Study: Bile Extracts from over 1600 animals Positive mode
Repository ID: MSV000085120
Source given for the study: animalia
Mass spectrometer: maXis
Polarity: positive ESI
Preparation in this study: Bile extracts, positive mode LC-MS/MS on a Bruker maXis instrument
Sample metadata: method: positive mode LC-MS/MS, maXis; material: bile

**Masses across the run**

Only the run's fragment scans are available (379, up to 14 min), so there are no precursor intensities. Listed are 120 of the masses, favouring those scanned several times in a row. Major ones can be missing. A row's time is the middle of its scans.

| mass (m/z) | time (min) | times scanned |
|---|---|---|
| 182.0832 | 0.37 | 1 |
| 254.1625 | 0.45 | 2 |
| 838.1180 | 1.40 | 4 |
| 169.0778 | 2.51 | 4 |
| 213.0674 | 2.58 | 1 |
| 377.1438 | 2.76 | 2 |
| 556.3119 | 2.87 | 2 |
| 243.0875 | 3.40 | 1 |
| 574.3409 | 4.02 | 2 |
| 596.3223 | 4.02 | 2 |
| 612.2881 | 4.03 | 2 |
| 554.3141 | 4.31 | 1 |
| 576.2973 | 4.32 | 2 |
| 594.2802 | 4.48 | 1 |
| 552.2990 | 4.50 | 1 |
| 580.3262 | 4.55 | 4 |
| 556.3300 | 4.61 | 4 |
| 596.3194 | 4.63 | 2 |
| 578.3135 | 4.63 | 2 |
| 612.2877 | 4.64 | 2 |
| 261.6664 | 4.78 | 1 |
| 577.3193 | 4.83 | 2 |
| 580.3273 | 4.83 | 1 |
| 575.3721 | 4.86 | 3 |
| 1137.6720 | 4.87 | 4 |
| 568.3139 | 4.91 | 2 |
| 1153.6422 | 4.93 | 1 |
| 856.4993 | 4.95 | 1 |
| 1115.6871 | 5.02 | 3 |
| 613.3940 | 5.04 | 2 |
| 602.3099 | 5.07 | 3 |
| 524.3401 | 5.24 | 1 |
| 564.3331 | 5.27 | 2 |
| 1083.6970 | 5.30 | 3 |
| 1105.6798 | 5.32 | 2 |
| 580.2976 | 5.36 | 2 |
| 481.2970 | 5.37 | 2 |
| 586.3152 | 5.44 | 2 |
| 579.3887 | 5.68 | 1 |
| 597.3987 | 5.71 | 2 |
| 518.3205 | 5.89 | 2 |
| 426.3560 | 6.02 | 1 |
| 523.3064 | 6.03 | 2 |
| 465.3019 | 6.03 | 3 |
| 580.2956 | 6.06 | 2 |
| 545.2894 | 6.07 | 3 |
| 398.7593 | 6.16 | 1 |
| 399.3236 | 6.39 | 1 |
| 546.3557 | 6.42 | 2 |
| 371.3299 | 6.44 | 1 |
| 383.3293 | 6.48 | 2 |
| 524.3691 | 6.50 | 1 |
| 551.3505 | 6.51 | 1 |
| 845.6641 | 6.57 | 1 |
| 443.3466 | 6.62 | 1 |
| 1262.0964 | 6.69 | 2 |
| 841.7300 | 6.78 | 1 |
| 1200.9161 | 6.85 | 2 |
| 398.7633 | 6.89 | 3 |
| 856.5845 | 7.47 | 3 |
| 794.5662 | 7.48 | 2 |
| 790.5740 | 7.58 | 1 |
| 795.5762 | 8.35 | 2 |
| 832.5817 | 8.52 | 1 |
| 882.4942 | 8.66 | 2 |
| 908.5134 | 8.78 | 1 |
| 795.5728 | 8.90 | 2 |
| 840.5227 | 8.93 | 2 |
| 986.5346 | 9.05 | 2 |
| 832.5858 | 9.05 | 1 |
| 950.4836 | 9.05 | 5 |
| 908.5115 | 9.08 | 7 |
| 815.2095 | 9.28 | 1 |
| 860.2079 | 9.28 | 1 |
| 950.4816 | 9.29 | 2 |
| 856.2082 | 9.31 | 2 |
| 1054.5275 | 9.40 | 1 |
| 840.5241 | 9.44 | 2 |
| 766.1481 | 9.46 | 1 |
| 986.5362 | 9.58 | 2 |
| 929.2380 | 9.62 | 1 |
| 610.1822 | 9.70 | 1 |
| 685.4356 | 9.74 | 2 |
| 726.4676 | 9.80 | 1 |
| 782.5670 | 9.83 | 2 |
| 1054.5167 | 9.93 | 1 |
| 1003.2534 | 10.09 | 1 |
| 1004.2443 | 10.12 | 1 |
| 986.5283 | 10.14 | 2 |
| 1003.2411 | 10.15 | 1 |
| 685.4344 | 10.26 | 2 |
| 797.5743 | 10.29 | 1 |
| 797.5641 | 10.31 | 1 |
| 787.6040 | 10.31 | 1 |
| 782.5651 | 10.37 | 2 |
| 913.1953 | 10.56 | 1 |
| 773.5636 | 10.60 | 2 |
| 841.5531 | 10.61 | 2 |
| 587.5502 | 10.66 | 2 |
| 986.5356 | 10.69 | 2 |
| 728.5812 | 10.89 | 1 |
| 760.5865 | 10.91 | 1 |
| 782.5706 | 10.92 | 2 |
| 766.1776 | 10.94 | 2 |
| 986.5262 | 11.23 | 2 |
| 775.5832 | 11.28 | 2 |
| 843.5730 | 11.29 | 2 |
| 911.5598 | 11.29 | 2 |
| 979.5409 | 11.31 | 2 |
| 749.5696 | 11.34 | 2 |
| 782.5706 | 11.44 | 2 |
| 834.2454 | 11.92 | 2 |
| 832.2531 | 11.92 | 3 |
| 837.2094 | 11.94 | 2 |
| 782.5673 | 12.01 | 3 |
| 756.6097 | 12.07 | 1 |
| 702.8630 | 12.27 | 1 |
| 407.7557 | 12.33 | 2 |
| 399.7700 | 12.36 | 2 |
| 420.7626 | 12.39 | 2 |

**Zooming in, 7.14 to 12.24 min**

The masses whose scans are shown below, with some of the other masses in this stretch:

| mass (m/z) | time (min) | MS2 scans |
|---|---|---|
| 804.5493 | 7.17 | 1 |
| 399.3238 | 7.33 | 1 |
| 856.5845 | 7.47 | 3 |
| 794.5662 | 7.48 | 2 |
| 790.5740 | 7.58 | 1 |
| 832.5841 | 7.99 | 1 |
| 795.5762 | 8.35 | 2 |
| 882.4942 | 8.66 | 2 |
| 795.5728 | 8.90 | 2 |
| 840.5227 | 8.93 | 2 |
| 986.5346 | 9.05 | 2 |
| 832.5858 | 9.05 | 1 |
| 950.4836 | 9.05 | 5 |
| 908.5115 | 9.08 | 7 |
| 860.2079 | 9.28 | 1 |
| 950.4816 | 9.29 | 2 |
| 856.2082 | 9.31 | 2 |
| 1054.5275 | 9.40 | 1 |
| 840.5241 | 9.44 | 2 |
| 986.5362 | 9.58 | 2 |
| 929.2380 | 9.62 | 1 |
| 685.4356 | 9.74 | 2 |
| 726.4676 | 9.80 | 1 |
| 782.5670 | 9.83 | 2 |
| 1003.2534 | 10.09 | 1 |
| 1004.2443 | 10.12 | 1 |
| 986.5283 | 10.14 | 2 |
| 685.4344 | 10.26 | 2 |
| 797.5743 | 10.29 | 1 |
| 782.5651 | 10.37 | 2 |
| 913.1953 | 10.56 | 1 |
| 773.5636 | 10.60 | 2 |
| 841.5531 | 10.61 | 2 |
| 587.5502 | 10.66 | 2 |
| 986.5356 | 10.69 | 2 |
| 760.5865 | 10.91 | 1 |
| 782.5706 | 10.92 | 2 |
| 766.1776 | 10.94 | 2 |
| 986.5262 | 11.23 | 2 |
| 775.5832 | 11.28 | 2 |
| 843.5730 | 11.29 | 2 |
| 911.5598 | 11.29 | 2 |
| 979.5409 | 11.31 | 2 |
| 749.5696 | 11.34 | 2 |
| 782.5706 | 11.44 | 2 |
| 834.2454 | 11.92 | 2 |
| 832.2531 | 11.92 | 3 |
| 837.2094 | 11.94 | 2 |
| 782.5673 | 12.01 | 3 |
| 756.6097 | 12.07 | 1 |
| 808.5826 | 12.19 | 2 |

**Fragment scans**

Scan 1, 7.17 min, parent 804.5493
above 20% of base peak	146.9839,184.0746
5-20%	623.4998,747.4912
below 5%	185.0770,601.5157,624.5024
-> Lipid PC 38:7 (C46H78NO8P, [M+H]+); chains and positions are not fixed. Confidence 0.92.
Fragment ions:
- m/z 146.9839 C4H4O4P+
- m/z 747.4912 C43H72O8P+

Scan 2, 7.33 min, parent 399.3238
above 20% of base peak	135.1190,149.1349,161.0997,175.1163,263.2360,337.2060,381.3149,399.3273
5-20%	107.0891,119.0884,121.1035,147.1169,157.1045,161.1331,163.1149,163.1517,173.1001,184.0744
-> Neutral losses: H2O to 381.3149. By mass alone: 161.1331 C12H17+, 147.1169 C11H15+. No formula scored well. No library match.

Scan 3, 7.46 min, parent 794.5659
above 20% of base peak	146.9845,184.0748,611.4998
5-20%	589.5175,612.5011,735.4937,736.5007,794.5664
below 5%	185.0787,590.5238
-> Likely formula C45H80NO8P ([M+H]+, ion C45H81NO8P+). Confidence 0.87. Likely class: Glycerophospholipids. This scan alone may not settle the call.
Fragment ions:
- m/z 146.9845 C4H4O4P+
- m/z 589.5175 C38H69O4+
- m/z 735.4937 C42H72O8P+
- m/z 794.5664 C45H81NO8P+ precursor

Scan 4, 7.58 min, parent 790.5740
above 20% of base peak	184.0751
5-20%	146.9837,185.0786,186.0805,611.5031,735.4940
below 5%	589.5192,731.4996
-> Tentative composition C44H82NNaO7P+. Confidence 0.74. Likely class: Glycerophospholipids.
Fragment ions:
- m/z 146.9837 C4H4O4P+
- m/z 184.0751 C12H10NO+
- m/z 731.4996 C41H73NaO7P+

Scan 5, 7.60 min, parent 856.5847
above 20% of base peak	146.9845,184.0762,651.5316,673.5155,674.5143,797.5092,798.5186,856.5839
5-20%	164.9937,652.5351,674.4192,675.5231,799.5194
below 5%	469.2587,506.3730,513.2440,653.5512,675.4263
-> Tentatively the lipid PC 40:6 (C48H84NO8P, [M+Na]+). Confidence 0.55.
Fragment ions:
- m/z 146.9845 C4H4O4P+
- m/z 184.0762 C12H10NO+
- m/z 797.5092 C45H75NaO8P+
- m/z 856.5839 C48H84NNaO8P+ precursor

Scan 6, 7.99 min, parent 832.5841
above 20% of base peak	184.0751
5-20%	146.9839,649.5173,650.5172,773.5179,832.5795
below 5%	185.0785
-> Tentative composition C46H84NNaO8P+. Confidence 0.61.
Fragment ions:
- m/z 146.9839 C4H4O4P+
- m/z 184.0751 C12H10NO+
- m/z 832.5795 C46H84NNaO8P+ precursor

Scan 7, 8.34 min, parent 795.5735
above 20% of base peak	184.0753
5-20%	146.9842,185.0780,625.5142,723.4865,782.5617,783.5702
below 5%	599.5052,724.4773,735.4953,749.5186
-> Tentative composition C45H81NO8P+.

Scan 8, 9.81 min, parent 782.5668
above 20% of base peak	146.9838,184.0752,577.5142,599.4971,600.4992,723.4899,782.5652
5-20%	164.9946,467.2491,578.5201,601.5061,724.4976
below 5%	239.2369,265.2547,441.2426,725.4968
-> Likely formula C42H82NO8P ([M+Na]+, ion C42H82NNaO8P+). Confidence 0.96.
Fragment ions:
- m/z 146.9838 C4H4O4P+
- m/z 184.0752 C12H10NO+
- m/z 723.4899 C39H73NaO8P+
- m/z 782.5652 C42H82NNaO8P+ precursor

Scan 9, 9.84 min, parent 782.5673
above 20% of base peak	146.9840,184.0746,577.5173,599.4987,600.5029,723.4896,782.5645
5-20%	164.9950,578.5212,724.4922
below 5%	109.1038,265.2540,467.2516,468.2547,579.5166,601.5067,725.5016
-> Likely formula C42H82NO8P ([M+Na]+, ion C42H82NNaO8P+). Confidence 0.96. Likely class: Glycerophospholipids.
Fragment ions:
- m/z 146.9840 C4H4O4P+
- m/z 467.2516 C23H41NaO6P+
- m/z 723.4896 C39H73NaO8P+

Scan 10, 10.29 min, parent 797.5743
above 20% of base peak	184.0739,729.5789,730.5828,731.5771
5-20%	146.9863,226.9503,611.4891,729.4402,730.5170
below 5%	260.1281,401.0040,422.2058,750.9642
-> Tentative composition C44H82N2O8P+. Another ion of the same compound would help confirm this. Confidence 0.74.
Fragment ions:
- m/z 260.1281 C15H18NO3+
- m/z 730.5170 C43H73NO6P+

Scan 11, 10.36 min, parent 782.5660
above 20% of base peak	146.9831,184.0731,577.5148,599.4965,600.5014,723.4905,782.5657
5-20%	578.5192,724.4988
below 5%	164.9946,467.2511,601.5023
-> Likely formula C42H82NO8P ([M+Na]+, ion C42H82NNaO8P+). Confidence 0.95. Likely class: Glycerophospholipids.
Fragment ions:
- m/z 467.2511 C23H41NaO6P+
- m/z 723.4905 C39H73NaO8P+
- m/z 782.5657 C42H82NNaO8P+ precursor

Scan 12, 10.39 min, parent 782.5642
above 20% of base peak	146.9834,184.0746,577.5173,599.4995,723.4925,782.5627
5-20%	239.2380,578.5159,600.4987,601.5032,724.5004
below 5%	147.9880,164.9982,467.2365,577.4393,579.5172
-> Likely formula C42H82NO8P ([M+Na]+, ion C42H82NNaO8P+). Confidence 0.95. Likely class: Glycerophospholipids.
Fragment ions:
- m/z 146.9834 C4H4O4P+
- m/z 239.2380 C16H31O+
- m/z 600.4987 C36H67NNaO4+
- m/z 723.4925 C39H73NaO8P+
- m/z 782.5627 C42H82NNaO8P+ precursor

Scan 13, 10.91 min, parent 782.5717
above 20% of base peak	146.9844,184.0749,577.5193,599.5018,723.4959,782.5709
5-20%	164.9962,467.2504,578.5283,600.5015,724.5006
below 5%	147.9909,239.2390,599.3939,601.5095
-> Likely formula C42H82NO8P ([M+Na]+, ion C42H82NNaO8P+). Confidence 0.95.
Fragment ions:
- m/z 146.9844 C4H4O4P+
- m/z 184.0749 C12H10NO+
- m/z 467.2504 C23H41NaO6P+
- m/z 723.4959 C39H73NaO8P+
- m/z 782.5709 C42H82NNaO8P+ precursor

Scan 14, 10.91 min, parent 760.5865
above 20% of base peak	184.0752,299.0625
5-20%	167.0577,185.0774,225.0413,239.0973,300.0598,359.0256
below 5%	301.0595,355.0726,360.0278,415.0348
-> Appears at about the same time as scan 13, and the two masses fit one molecule, C42H82NO8P, as [M+Na]+ there and [M+H]+ here. [M+H]+ of PC 34:1, C42H82NO8P (rule-based lipid annotation).
Fragment ions:
- m/z 184.0752 C12H10NO+

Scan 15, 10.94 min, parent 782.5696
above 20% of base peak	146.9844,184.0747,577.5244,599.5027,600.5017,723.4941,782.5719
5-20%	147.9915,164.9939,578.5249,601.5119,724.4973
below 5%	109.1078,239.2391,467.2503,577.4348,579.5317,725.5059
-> Elutes with scan 14, and together they fit one molecule, C42H82NO8P, as [M+H]+ there and [M+Na]+ here. That would make the ion C42H82NNaO8P+.
Fragment ions:
- m/z 146.9844 C4H4O4P+
- m/z 467.2503 C23H41NaO6P+
- m/z 577.4348 C33H63NaO4P+
- m/z 723.4941 C39H73NaO8P+
- m/z 725.5059 C39H75NaO8P+
- m/z 782.5719 C42H82NNaO8P+ precursor

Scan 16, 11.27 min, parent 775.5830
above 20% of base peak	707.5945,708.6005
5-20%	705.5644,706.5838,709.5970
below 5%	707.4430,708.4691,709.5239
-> Tentative composition C45H79N2O8+. Another ion of the same compound would help confirm this. Confidence 0.69.
Fragment ions:
- m/z 705.5644 C43H77O7+

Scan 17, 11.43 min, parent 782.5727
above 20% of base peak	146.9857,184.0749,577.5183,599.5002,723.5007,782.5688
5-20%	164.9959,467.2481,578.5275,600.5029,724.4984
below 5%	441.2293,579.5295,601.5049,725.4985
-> Likely formula C42H82NO8P ([M+Na]+, ion C42H82NNaO8P+). Confidence 0.95. Likely class: Glycerophospholipids.
Fragment ions:
- m/z 184.0749 C12H10NO+
- m/z 782.5688 C42H82NNaO8P+ precursor

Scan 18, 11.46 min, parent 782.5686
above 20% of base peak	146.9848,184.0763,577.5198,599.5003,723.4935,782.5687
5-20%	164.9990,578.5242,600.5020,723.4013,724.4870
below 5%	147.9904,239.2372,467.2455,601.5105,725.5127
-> Likely formula C42H82NO8P ([M+Na]+, ion C42H82NNaO8P+). Confidence 0.94. Likely class: Glycerophospholipids.
Fragment ions:
- m/z 146.9848 C4H4O4P+
- m/z 184.0763 C12H10NO+
- m/z 723.4935 C39H73NaO8P+
- m/z 724.4870 C38H72NNaO8P+
- m/z 782.5687 C42H82NNaO8P+ precursor

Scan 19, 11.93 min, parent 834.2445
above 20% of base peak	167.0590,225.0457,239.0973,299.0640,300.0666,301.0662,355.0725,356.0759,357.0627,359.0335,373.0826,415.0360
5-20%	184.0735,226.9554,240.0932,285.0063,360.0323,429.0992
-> Reads as siloxane background ion. Confidence 0.95.

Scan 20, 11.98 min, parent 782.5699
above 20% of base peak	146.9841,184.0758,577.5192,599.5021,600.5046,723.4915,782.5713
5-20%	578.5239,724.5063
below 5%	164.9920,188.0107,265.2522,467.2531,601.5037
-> Likely formula C42H82NO8P ([M+Na]+, ion C42H82NNaO8P+). Confidence 0.95.
Fragment ions:
- m/z 146.9841 C4H4O4P+
- m/z 164.9920 C2H7NaO5P+
- m/z 184.0758 C12H10NO+
- m/z 467.2531 C23H41NaO6P+
- m/z 723.4915 C39H73NaO8P+
- m/z 782.5713 C42H82NNaO8P+ precursor

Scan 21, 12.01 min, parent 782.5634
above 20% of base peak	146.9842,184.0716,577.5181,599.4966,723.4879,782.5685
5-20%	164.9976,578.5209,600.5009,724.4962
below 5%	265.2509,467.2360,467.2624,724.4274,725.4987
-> Likely formula C42H82NO8P ([M+Na]+, ion C42H82NNaO8P+). Confidence 0.94. Likely class: Glycerophospholipids.
Fragment ions:
- m/z 146.9842 C4H4O4P+
- m/z 723.4879 C39H73NaO8P+
- m/z 782.5685 C42H82NNaO8P+ precursor

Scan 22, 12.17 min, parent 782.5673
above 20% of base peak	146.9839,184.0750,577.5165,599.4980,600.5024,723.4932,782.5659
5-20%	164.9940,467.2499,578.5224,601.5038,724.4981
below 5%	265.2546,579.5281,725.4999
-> Composition C42H82NNaO8P+; not identified further. Confidence 1.00. Likely class: Glycerophospholipids.
Fragment ions:
- m/z 146.9839 C4H4O4P+
- m/z 184.0750 C12H10NO+
- m/z 467.2499 C23H41NaO6P+
- m/z 723.4932 C39H73NaO8P+
- m/z 782.5659 C42H82NNaO8P+ precursor

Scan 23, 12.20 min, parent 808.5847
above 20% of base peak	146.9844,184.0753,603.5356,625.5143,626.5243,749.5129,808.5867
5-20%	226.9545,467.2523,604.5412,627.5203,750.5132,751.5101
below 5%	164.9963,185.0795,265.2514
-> Composition C44H84NNaO8P+; not identified further. Confidence 0.95. Likely class: Glycerophospholipids.
Fragment ions:
- m/z 146.9844 C4H4O4P+
- m/z 184.0753 C12H10NO+
- m/z 467.2523 C23H41NaO6P+
- m/z 749.5129 C41H75NaO8P+
- m/z 808.5867 C44H84NNaO8P+ precursor

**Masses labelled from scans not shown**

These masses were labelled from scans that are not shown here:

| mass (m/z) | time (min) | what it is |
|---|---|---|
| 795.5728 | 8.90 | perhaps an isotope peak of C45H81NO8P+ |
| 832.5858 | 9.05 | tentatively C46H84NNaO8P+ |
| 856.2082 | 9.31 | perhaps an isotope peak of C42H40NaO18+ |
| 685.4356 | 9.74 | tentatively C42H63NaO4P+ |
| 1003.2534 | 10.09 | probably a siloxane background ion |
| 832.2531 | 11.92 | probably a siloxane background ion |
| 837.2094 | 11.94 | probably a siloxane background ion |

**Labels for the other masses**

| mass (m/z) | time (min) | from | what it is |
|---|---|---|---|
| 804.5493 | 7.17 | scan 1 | PC 38:7, C46H78NO8P [M+H]+ |
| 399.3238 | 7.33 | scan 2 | unassigned |
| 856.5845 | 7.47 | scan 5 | tentatively PC 40:6, C48H84NO8P [M+Na]+ |
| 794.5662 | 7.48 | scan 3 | probably C45H80NO8P [M+H]+ |
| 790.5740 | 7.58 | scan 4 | tentatively C44H82NNaO7P+ |
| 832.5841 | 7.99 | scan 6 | tentatively C46H84NNaO8P+ |
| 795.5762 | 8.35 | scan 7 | perhaps an isotope peak of C45H81NO8P+ |
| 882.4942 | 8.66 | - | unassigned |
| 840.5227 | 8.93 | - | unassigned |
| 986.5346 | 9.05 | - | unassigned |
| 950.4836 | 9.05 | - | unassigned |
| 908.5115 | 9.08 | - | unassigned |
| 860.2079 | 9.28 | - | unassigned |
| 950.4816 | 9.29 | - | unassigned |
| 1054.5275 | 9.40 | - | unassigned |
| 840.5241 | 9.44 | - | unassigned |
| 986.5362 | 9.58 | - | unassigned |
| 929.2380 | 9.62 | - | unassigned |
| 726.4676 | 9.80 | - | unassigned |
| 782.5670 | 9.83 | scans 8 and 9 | probably C42H82NO8P [M+Na]+ |
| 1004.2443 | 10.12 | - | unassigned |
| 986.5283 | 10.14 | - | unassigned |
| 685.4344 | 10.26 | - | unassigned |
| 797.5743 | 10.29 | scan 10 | tentatively C44H82N2O8P+ |
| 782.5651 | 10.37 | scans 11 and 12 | probably C42H82NO8P [M+Na]+ |
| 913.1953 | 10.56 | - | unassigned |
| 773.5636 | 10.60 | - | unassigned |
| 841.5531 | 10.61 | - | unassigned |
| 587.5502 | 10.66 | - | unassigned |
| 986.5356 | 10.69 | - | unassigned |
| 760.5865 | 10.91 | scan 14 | PC 34:1, C42H82NO8P [M+H]+ |
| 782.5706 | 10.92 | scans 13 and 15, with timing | probably [M+Na]+ of the molecule that gives 760.5865 (PC 34:1) |
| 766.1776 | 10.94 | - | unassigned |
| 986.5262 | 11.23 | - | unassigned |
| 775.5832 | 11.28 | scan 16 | tentatively C45H79N2O8+ |
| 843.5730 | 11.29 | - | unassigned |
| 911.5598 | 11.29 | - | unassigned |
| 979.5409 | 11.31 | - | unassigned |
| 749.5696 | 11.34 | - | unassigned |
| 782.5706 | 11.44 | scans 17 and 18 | probably C42H82NO8P [M+Na]+ |
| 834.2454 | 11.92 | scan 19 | probably a siloxane background ion |
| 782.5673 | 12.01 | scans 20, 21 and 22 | probably C42H82NO8P [M+Na]+ |
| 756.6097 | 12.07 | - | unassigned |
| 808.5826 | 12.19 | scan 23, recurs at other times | C44H84NNaO8P+ (perhaps background, or a peak's tail) |

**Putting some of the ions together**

- At 10.91 min, 2 masses probably come from one molecule, PC 34:1 (C42H82NO8P): 760.5865 [M+H]+ and 782.5706 [M+Na]+.